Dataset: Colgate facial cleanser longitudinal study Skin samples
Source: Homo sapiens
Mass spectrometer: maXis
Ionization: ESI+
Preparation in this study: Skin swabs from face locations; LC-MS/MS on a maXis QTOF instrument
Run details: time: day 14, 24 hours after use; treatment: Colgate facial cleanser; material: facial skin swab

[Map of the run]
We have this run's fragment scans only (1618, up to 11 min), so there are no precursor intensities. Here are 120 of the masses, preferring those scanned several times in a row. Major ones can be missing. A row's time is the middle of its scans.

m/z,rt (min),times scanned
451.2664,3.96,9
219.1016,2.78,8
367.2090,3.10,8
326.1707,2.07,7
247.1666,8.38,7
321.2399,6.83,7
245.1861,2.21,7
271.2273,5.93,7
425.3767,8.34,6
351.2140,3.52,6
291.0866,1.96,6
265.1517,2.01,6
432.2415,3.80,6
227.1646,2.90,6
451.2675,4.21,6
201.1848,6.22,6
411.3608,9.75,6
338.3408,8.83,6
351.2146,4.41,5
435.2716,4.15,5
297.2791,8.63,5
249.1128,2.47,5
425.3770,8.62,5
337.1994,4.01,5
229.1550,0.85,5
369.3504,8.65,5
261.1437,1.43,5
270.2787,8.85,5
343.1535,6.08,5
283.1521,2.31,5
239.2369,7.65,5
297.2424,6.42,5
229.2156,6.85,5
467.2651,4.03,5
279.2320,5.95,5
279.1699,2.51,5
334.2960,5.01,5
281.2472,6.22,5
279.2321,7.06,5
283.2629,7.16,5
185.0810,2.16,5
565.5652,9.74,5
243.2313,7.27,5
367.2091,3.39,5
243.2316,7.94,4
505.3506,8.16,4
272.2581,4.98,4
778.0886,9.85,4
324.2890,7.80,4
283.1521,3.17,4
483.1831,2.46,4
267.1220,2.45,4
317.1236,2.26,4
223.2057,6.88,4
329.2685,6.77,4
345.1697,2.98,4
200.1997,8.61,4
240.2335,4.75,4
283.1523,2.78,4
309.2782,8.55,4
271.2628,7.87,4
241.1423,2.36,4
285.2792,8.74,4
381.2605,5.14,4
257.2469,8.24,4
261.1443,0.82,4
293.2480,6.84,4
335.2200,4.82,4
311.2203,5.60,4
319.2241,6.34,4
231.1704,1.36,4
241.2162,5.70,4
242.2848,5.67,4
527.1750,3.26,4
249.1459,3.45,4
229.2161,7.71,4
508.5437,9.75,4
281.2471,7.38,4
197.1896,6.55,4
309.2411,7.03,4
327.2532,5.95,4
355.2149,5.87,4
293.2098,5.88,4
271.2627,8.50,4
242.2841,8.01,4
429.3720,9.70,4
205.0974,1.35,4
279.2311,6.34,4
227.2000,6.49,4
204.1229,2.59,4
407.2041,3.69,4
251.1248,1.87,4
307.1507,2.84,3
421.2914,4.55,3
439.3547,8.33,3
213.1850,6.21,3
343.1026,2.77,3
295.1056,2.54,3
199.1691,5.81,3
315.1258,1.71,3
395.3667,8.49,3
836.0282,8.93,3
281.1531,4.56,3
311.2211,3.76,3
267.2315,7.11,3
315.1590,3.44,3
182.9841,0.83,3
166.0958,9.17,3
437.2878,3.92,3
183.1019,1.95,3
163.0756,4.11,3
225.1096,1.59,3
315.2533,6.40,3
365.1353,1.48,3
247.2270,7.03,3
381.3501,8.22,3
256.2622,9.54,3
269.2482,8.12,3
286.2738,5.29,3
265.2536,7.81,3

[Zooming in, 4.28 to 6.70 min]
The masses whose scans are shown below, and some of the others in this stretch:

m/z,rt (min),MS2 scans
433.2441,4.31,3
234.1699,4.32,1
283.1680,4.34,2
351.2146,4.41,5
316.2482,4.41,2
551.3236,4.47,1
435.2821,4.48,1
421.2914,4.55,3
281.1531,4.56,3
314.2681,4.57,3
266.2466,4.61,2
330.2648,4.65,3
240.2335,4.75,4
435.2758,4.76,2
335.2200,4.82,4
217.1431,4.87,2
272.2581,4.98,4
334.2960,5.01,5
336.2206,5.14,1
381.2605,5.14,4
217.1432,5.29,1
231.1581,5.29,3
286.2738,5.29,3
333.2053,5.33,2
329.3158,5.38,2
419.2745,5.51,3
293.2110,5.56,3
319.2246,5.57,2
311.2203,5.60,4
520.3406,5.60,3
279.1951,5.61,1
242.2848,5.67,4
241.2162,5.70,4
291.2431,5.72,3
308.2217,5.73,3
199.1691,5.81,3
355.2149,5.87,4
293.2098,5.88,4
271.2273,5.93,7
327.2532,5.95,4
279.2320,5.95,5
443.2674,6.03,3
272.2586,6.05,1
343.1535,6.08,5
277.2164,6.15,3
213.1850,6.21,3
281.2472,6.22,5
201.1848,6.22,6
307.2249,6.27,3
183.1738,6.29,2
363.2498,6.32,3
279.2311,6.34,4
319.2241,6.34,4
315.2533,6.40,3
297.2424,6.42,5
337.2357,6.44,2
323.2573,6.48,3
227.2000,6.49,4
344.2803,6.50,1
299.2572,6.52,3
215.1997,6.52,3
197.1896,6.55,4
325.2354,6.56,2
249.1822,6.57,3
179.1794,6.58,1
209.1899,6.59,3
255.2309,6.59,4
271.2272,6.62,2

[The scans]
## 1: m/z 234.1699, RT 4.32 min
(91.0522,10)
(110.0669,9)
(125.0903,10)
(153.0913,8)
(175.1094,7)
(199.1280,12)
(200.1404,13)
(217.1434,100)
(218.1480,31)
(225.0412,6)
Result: Ion C11H24NO4+, likely [M+NH4]+ of C11H20O4; structure open.
Fragment ions:
  217.1434 C11H21O4+ (loss of NH3)
  153.0913 C9H13O2+

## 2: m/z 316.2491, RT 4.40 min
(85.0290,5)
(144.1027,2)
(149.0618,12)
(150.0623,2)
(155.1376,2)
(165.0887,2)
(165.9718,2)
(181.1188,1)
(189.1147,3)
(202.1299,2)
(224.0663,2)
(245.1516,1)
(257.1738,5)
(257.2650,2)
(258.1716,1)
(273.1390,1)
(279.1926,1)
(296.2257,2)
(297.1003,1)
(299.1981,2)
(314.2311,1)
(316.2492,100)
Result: [M+H]+ of CAR 10:0, C17H33NO4 (rule-based lipid annotation).
Fragment ions:
  316.2492 C17H34NO4+ (precursor)
  257.1738 C14H25O4+ (loss of C3H9N)
  144.1027 C7H14NO2+ (loss of C10H20O2)
  85.0290 C4H5O2+

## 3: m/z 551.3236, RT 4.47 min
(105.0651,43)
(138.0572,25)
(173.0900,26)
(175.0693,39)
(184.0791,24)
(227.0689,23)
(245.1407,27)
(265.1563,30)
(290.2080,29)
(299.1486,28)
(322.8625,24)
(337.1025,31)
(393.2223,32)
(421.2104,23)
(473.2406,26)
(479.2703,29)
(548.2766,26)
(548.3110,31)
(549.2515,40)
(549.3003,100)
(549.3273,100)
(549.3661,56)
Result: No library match. No formula scored well. Low-mass fragments fit 105.0651 C3H9N2O2+.

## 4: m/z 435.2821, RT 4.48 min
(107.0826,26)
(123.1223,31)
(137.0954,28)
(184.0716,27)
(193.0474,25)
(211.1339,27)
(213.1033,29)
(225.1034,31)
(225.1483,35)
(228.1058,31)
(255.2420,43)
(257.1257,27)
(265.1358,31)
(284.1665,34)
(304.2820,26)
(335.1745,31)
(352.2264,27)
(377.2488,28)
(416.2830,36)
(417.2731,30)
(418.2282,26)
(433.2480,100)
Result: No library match. No formula scored well. Precursor loses H2O to 417.2731.

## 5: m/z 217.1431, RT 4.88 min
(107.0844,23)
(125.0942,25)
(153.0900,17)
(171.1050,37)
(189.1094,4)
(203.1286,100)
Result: Ion C11H21O4+, likely [M+H]+ of C11H20O4; structure open.
Chance of each structure for C11H20O4 [M+H]+:
  Dimethyl azelate, COC(=O)CCCCCCCC(=O)OC 41%
  Undecanedioic acid, O=C(O)CCCCCCCCCC(=O)O 6%
  10-Methoxy-10-oxodecanoic acid, COC(=O)CCCCCCCCC(=O)O 4%
  something else 49%
Fragment ions:
  203.1286 C10H19O4+ (loss of CH2)
  153.0900 C9H13O2+
  107.0844 C8H11+

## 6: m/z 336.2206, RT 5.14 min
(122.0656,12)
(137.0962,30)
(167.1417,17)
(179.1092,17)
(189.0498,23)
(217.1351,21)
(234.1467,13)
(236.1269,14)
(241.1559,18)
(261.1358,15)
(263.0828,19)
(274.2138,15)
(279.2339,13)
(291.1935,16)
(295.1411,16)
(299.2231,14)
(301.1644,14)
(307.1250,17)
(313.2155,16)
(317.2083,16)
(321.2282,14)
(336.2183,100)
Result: Ion formula probably C16H34NO4S+. This ion alone may not settle the call.

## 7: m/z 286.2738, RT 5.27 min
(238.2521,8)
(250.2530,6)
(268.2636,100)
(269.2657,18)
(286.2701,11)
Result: Composition C17H36NO2+; not identified further.
Fragment ions:
  286.2701 C17H36NO2+ (precursor)
  268.2636 C17H34NO+ (loss of H2O)
  250.2530 C17H32N+ (loss of 2 H2O)
  238.2521 C16H32N+ (loss of CH4O2)

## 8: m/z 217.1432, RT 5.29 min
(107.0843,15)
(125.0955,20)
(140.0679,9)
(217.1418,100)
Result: Composition C11H21O4+; not identified further. May be an in-source fragment.
Fragment ions:
  217.1418 C11H21O4+ (precursor)
  125.0955 C8H13O+ (loss of C3H8O3)
  107.0843 C8H11+

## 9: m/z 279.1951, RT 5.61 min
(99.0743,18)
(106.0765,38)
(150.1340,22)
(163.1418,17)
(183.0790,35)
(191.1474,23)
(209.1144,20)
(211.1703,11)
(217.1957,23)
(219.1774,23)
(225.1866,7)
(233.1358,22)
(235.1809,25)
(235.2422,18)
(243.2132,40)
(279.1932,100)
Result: Ion formula probably C17H27O3+.

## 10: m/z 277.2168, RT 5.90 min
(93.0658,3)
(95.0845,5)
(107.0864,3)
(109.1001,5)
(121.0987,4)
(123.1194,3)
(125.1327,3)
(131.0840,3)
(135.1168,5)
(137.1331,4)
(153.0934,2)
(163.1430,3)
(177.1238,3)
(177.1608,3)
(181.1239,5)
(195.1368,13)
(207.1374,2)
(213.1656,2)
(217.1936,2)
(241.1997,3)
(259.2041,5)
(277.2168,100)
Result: Composition C18H29O2+; not identified further.
Fragment ions:
  277.2168 C18H29O2+ (precursor)
  259.2041 C18H27O+ (loss of H2O)
  217.1936 C16H25+ (loss of C2H4O2)
  207.1374 C13H19O2+ (loss of C5H10)
  195.1368 C12H19O2+ (loss of C6H10)
  137.1331 C10H17+ (loss of C8H12O2)
  135.1168 C10H15+ (loss of C8H14O2)
  131.0840 C10H11+ (loss of C8H18O2)
  125.1327 C9H17+ (loss of C9H12O2)
  109.1001 C8H13+ (loss of C10H16O2)
  107.0864 C8H11+ (loss of C10H18O2)
  95.0845 C7H11+ (loss of C11H18O2)

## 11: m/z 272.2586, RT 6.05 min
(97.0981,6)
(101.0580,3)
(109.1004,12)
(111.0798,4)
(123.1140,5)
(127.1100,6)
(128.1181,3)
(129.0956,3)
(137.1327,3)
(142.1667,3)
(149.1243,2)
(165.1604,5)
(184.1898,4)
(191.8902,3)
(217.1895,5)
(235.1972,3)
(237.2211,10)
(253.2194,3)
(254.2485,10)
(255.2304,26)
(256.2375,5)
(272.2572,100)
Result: Ion C16H34NO2+, likely [M+H]+ of C16H33NO2; structure open.
Chance of each structure for C16H33NO2 [M+H]+:
  Myristoyl Ethanolamide, CCCCCCCCCCCCCC(=O)NCCO 34%
  something else 66%
Fragment ions:
  272.2572 C16H34NO2+ (precursor)
  255.2304 C16H31O2+ (loss of NH3)
  254.2485 C16H32NO+ (loss of H2O)
  237.2211 C16H29O+ (loss of H2O + NH3)
  137.1327 C10H17+
  111.0798 C7H11O+
  109.1004 C8H13+

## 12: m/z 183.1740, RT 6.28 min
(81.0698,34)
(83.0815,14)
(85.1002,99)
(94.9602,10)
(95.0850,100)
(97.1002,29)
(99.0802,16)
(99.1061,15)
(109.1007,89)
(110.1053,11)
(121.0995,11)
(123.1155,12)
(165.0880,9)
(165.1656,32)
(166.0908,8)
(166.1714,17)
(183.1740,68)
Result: Composition C12H23O+; not identified further.
Fragment ions:
  183.1740 C12H23O+ (precursor)
  123.1155 C9H15+ (loss of C3H8O)
  109.1007 C8H13+ (loss of C4H10O)
  99.0802 C6H11O+ (loss of C6H12)
  97.1002 C7H13+ (loss of C5H10O)
  95.0850 C7H11+ (loss of C5H12O)
  85.1002 C6H13+ (loss of C6H10O)
  81.0698 C6H9+ (loss of C6H14O)

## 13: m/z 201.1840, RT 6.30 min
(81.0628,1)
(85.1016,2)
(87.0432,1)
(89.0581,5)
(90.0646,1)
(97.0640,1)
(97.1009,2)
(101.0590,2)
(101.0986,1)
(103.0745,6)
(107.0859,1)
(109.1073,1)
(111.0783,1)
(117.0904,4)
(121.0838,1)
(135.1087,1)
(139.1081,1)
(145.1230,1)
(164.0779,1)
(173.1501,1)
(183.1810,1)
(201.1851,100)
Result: Ion C12H25O2+, likely [M+H]+ of C12H24O2; structure open. Likely class: Fatty Acyls.
Chance of each structure for C12H24O2 [M+H]+:
  Ethyl decanoate, CCCCCCCCCC(=O)OCC 38%
  Methyl undecanoate, CCCCCCCCCCC(=O)OC 9%
  Dodecanoic acid, CCCCCCCCCCCC(=O)O 8%
  something else 45%
Fragment ions:
  201.1851 C12H25O2+ (precursor)
  145.1230 C8H17O2+ (loss of C4H8)
  117.0904 C6H13O2+ (loss of C6H12)
  107.0859 C8H11+
  103.0745 C5H11O2+ (loss of C7H14)
  101.0590 C5H9O2+ (loss of C7H16)
  97.1009 C7H13+ (loss of C5H12O2)
  97.0640 C6H9O+
  87.0432 C4H7O2+ (loss of C8H18)
  85.1016 C6H13+ (loss of C6H12O2)

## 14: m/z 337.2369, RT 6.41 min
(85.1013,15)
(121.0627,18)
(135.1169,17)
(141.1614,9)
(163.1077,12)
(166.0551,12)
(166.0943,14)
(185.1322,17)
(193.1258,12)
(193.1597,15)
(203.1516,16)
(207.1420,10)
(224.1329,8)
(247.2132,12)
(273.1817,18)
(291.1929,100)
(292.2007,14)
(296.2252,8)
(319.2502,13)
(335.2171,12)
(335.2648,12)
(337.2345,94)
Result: Composition C20H33O4+; not identified further.
Fragment ions:
  337.2345 C20H33O4+ (precursor)
  292.2007 C18H28O3+•
  291.1929 C18H27O3+ (loss of C2H6O)
  193.1597 C13H21O+ (loss of C7H12O3)
  185.1322 C14H17+
  135.1169 C10H15+
  85.1013 C6H13+

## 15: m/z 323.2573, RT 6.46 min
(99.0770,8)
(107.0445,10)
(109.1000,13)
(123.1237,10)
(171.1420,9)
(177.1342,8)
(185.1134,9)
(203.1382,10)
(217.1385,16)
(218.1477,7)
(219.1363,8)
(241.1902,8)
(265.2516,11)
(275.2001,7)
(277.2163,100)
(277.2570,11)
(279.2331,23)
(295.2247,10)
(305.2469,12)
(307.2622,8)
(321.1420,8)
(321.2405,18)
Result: Composition C20H35O3+; not identified further.
Fragment ions:
  305.2469 C20H33O2+ (loss of H2O)
  295.2247 C18H31O3+ (loss of C2H4)
  279.2331 C18H31O2+ (loss of C2H4O)
  277.2163 C18H29O2+ (loss of C2H6O)
  275.2001 C18H27O2+
  265.2516 C18H33O+ (loss of C2H2O2)
  109.1000 C8H13+

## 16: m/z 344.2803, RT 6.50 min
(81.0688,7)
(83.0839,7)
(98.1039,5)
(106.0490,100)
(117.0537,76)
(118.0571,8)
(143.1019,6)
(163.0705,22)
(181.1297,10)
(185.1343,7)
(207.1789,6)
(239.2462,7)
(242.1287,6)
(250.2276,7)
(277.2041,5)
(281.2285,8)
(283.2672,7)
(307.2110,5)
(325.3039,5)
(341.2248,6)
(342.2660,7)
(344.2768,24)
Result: Composition C19H38NO4+; not identified further.
Fragment ions:
  344.2768 C19H38NO4+ (precursor)
  117.0537 C5H9O3+
  106.0490 C3H8NO3+
  81.0688 C6H9+

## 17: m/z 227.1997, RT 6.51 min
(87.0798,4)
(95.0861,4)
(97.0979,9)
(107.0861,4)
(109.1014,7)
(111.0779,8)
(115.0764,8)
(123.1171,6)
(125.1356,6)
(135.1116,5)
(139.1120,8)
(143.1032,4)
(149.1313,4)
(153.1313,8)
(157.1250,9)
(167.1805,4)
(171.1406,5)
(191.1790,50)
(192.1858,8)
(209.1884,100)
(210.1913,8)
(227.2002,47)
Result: Composition C14H27O2+; not identified further. May be an in-source fragment.
Fragment ions:
  227.2002 C14H27O2+ (precursor)
  209.1884 C14H25O+ (loss of H2O)
  191.1790 C14H23+ (loss of 2 H2O)
  149.1313 C11H17+
  139.1120 C9H15O+ (loss of C5H12O)
  123.1171 C9H15+ (loss of C5H12O2)
  109.1014 C8H13+ (loss of C6H14O2)
  107.0861 C8H11+
  95.0861 C7H11+ (loss of C7H16O2)

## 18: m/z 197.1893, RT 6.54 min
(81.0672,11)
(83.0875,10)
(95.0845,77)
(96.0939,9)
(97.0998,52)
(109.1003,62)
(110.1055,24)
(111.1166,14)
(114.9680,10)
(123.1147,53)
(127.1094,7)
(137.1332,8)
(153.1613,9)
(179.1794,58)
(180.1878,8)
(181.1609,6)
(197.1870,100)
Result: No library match. Ranked ion formulas (unconfirmed): C13H25O+, score 0.95. The first would be C13H24O as [M+H]+. Under C13H25O+: peaks explained: 179.1794 C13H23+, 137.1332 C10H17+, 111.1166 C8H15+, 109.1003 C8H13+, 97.0998 C7H13+, 95.0845 C7H11+. Precursor loses H2O to 179.1794.

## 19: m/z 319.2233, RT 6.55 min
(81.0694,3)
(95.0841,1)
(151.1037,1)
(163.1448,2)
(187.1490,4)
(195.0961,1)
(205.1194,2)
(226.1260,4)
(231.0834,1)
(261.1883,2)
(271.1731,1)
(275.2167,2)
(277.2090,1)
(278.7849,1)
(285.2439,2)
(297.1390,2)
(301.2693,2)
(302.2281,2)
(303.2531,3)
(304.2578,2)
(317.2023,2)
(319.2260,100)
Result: Ion formula probably C18H32NaO3+. A better scan would help confirm this.

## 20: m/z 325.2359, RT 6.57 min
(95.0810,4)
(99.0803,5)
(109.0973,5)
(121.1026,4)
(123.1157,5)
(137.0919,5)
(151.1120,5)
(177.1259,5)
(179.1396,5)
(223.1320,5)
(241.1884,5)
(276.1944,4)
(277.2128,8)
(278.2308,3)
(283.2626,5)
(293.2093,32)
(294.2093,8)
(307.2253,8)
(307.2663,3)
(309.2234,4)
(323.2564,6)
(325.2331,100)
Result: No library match. Ranked ion formulas (unconfirmed): C19H33O4+, score 0.83. The first would be C19H32O4 as [M+H]+. Under C19H33O4+: fragments: 307.2253 C19H31O3+, 293.2093 C18H29O3+, 223.1320 C13H19O3+, 177.1259 C12H17O+, 151.1120 C10H15O+, 123.1157 C9H15+, 99.0803 C6H11O+. Precursor loses H2O to 307.2253, CH4O to 293.2093.

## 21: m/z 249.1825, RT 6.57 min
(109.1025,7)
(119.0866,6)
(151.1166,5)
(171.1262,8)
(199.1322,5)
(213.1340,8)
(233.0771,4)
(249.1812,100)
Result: Composition C14H26NaO2+; not identified further. This ion alone may not settle the call.

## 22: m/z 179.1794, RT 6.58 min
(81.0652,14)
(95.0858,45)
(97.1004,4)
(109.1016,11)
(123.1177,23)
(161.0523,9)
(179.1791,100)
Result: Composition C13H23+; not identified further.
Fragment ions:
  179.1791 C13H23+ (precursor)
  123.1177 C9H15+ (loss of C4H8)
  109.1016 C8H13+ (loss of C5H10)
  97.1004 C7H13+ (loss of C6H10)
  95.0858 C7H11+ (loss of C6H12)

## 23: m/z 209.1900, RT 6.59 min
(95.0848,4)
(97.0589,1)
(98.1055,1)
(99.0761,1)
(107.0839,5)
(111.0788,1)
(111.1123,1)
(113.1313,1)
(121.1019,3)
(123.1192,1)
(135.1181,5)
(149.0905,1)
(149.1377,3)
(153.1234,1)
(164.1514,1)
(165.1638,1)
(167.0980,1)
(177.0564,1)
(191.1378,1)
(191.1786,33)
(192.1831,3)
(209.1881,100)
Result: Composition C14H25O+; not identified further. A better scan would help confirm this.
Fragment ions:
  209.1881 C14H25O+ (precursor)
  191.1786 C14H23+ (loss of H2O)
  121.1019 C9H13+ (loss of C5H12O)
  95.0848 C7H11+ (loss of C7H14O)

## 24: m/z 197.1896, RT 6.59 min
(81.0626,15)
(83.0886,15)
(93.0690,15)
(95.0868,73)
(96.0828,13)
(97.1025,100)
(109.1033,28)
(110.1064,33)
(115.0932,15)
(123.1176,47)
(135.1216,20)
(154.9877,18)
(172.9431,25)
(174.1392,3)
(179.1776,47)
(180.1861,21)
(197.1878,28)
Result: Composition C13H25O+; not identified further. A better scan would help confirm this.

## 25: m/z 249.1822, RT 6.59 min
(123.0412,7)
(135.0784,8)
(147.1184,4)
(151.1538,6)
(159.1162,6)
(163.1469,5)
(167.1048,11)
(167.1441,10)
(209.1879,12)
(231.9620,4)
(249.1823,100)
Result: Ion formula probably C14H26NaO2+.
Chance of each structure for C14H26O2 [M+Na]+:
  3-Hexenyl octanoate, CCC=CCCOC(=O)CCCCCCC 20%
  Rhodinyl butyrate, C=C(C)CCCC(C)CCOC(=O)CCC 5%
  something else 75%
Fragment ions:
  249.1823 C14H26NaO2+ (precursor)
  167.1048 C8H16NaO2+ (loss of C6H10)
  163.1469 C12H19+
  135.0784 C7H12NaO+ (loss of C7H14O)
  123.0412 C5H8NaO2+ (loss of C9H18)

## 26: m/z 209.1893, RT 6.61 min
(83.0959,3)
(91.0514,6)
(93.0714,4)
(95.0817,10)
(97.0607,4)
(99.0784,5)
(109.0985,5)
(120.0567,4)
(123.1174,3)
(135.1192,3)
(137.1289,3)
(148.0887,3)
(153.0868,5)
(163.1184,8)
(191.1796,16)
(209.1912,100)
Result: Ion C14H25O+, likely [M+H]+ of C14H24O; structure open.

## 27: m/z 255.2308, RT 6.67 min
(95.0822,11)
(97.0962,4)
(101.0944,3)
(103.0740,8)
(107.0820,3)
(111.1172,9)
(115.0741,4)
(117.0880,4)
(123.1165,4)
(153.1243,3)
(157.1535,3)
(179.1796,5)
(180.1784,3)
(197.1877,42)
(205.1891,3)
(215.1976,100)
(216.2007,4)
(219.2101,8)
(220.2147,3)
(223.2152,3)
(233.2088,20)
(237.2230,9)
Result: Composition C16H31O2+; not identified further. A better scan would help confirm this. Some main peaks are unassigned, so the spectrum may be mixed.

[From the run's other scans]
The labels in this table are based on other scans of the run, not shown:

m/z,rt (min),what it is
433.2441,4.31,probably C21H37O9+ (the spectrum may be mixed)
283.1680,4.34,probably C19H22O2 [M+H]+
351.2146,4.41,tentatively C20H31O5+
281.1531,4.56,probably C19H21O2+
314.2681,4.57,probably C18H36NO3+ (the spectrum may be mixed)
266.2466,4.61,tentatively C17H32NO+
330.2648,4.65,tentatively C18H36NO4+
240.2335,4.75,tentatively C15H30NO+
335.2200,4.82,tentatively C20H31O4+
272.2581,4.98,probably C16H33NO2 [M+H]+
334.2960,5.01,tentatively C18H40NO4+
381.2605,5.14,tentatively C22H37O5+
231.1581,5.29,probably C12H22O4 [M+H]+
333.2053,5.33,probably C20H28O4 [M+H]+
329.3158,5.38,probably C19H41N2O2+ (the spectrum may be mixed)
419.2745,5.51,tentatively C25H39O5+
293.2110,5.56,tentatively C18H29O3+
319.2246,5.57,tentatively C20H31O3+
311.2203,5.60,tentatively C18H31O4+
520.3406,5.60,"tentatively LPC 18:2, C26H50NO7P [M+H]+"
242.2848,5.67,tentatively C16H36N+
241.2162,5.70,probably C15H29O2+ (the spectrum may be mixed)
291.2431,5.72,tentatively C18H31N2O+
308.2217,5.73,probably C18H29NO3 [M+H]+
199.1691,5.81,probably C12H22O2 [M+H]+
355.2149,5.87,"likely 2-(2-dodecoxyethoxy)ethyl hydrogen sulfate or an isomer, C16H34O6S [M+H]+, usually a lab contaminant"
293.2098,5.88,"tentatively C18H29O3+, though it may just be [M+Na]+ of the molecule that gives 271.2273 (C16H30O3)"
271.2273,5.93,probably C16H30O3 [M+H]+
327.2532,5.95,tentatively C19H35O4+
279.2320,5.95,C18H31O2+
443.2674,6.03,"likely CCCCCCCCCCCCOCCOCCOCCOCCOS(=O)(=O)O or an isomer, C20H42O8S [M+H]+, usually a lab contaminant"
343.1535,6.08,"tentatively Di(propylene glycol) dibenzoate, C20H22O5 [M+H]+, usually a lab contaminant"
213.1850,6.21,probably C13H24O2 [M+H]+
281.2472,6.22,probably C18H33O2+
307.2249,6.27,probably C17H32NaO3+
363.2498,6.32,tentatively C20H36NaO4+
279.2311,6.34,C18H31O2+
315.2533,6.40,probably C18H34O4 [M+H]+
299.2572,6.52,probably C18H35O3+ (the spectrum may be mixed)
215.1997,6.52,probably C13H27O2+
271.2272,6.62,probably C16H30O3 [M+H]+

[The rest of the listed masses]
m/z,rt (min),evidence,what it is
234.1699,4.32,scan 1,probably C11H20O4 [M+NH4]+
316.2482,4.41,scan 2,"CAR 10:0, C17H33NO4 [M+H]+"
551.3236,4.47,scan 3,unassigned
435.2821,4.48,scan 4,unassigned
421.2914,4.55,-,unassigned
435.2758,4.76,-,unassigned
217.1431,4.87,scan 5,probably C11H20O4 [M+H]+
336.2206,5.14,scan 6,tentatively C16H34NO4S+
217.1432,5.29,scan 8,C11H21O4+
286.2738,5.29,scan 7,C17H36NO2+
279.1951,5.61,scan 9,tentatively C17H27O3+
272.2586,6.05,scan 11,probably C16H33NO2 [M+H]+
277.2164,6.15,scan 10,C18H29O2+
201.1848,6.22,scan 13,probably C12H24O2 [M+H]+
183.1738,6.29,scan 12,C12H23O+
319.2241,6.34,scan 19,tentatively C18H32NaO3+
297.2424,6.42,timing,probably [M+H-H2O]+ of the molecule that gives 315.2533 (C18H34O4)
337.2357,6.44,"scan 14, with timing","C20H33O4+, though it may just be [M+Na]+ of the molecule that gives 315.2533 (C18H34O4)"
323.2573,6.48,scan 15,C20H35O3+
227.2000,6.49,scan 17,C14H27O2+
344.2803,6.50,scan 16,C19H38NO4+
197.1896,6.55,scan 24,probably C13H25O+
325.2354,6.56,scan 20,unassigned
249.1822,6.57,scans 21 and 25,probably C14H26NaO2+
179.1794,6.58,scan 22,C13H23+
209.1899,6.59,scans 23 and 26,probably C14H24O [M+H]+
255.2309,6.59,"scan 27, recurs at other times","probably C16H31O2+ (the spectrum may be mixed) (perhaps background, or a peak's tail)"

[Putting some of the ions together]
- At 6.40 min, 2 masses probably come from one molecule, C18H34O4: 315.2533 [M+H]+ and 297.2424 [M+H-H2O]+.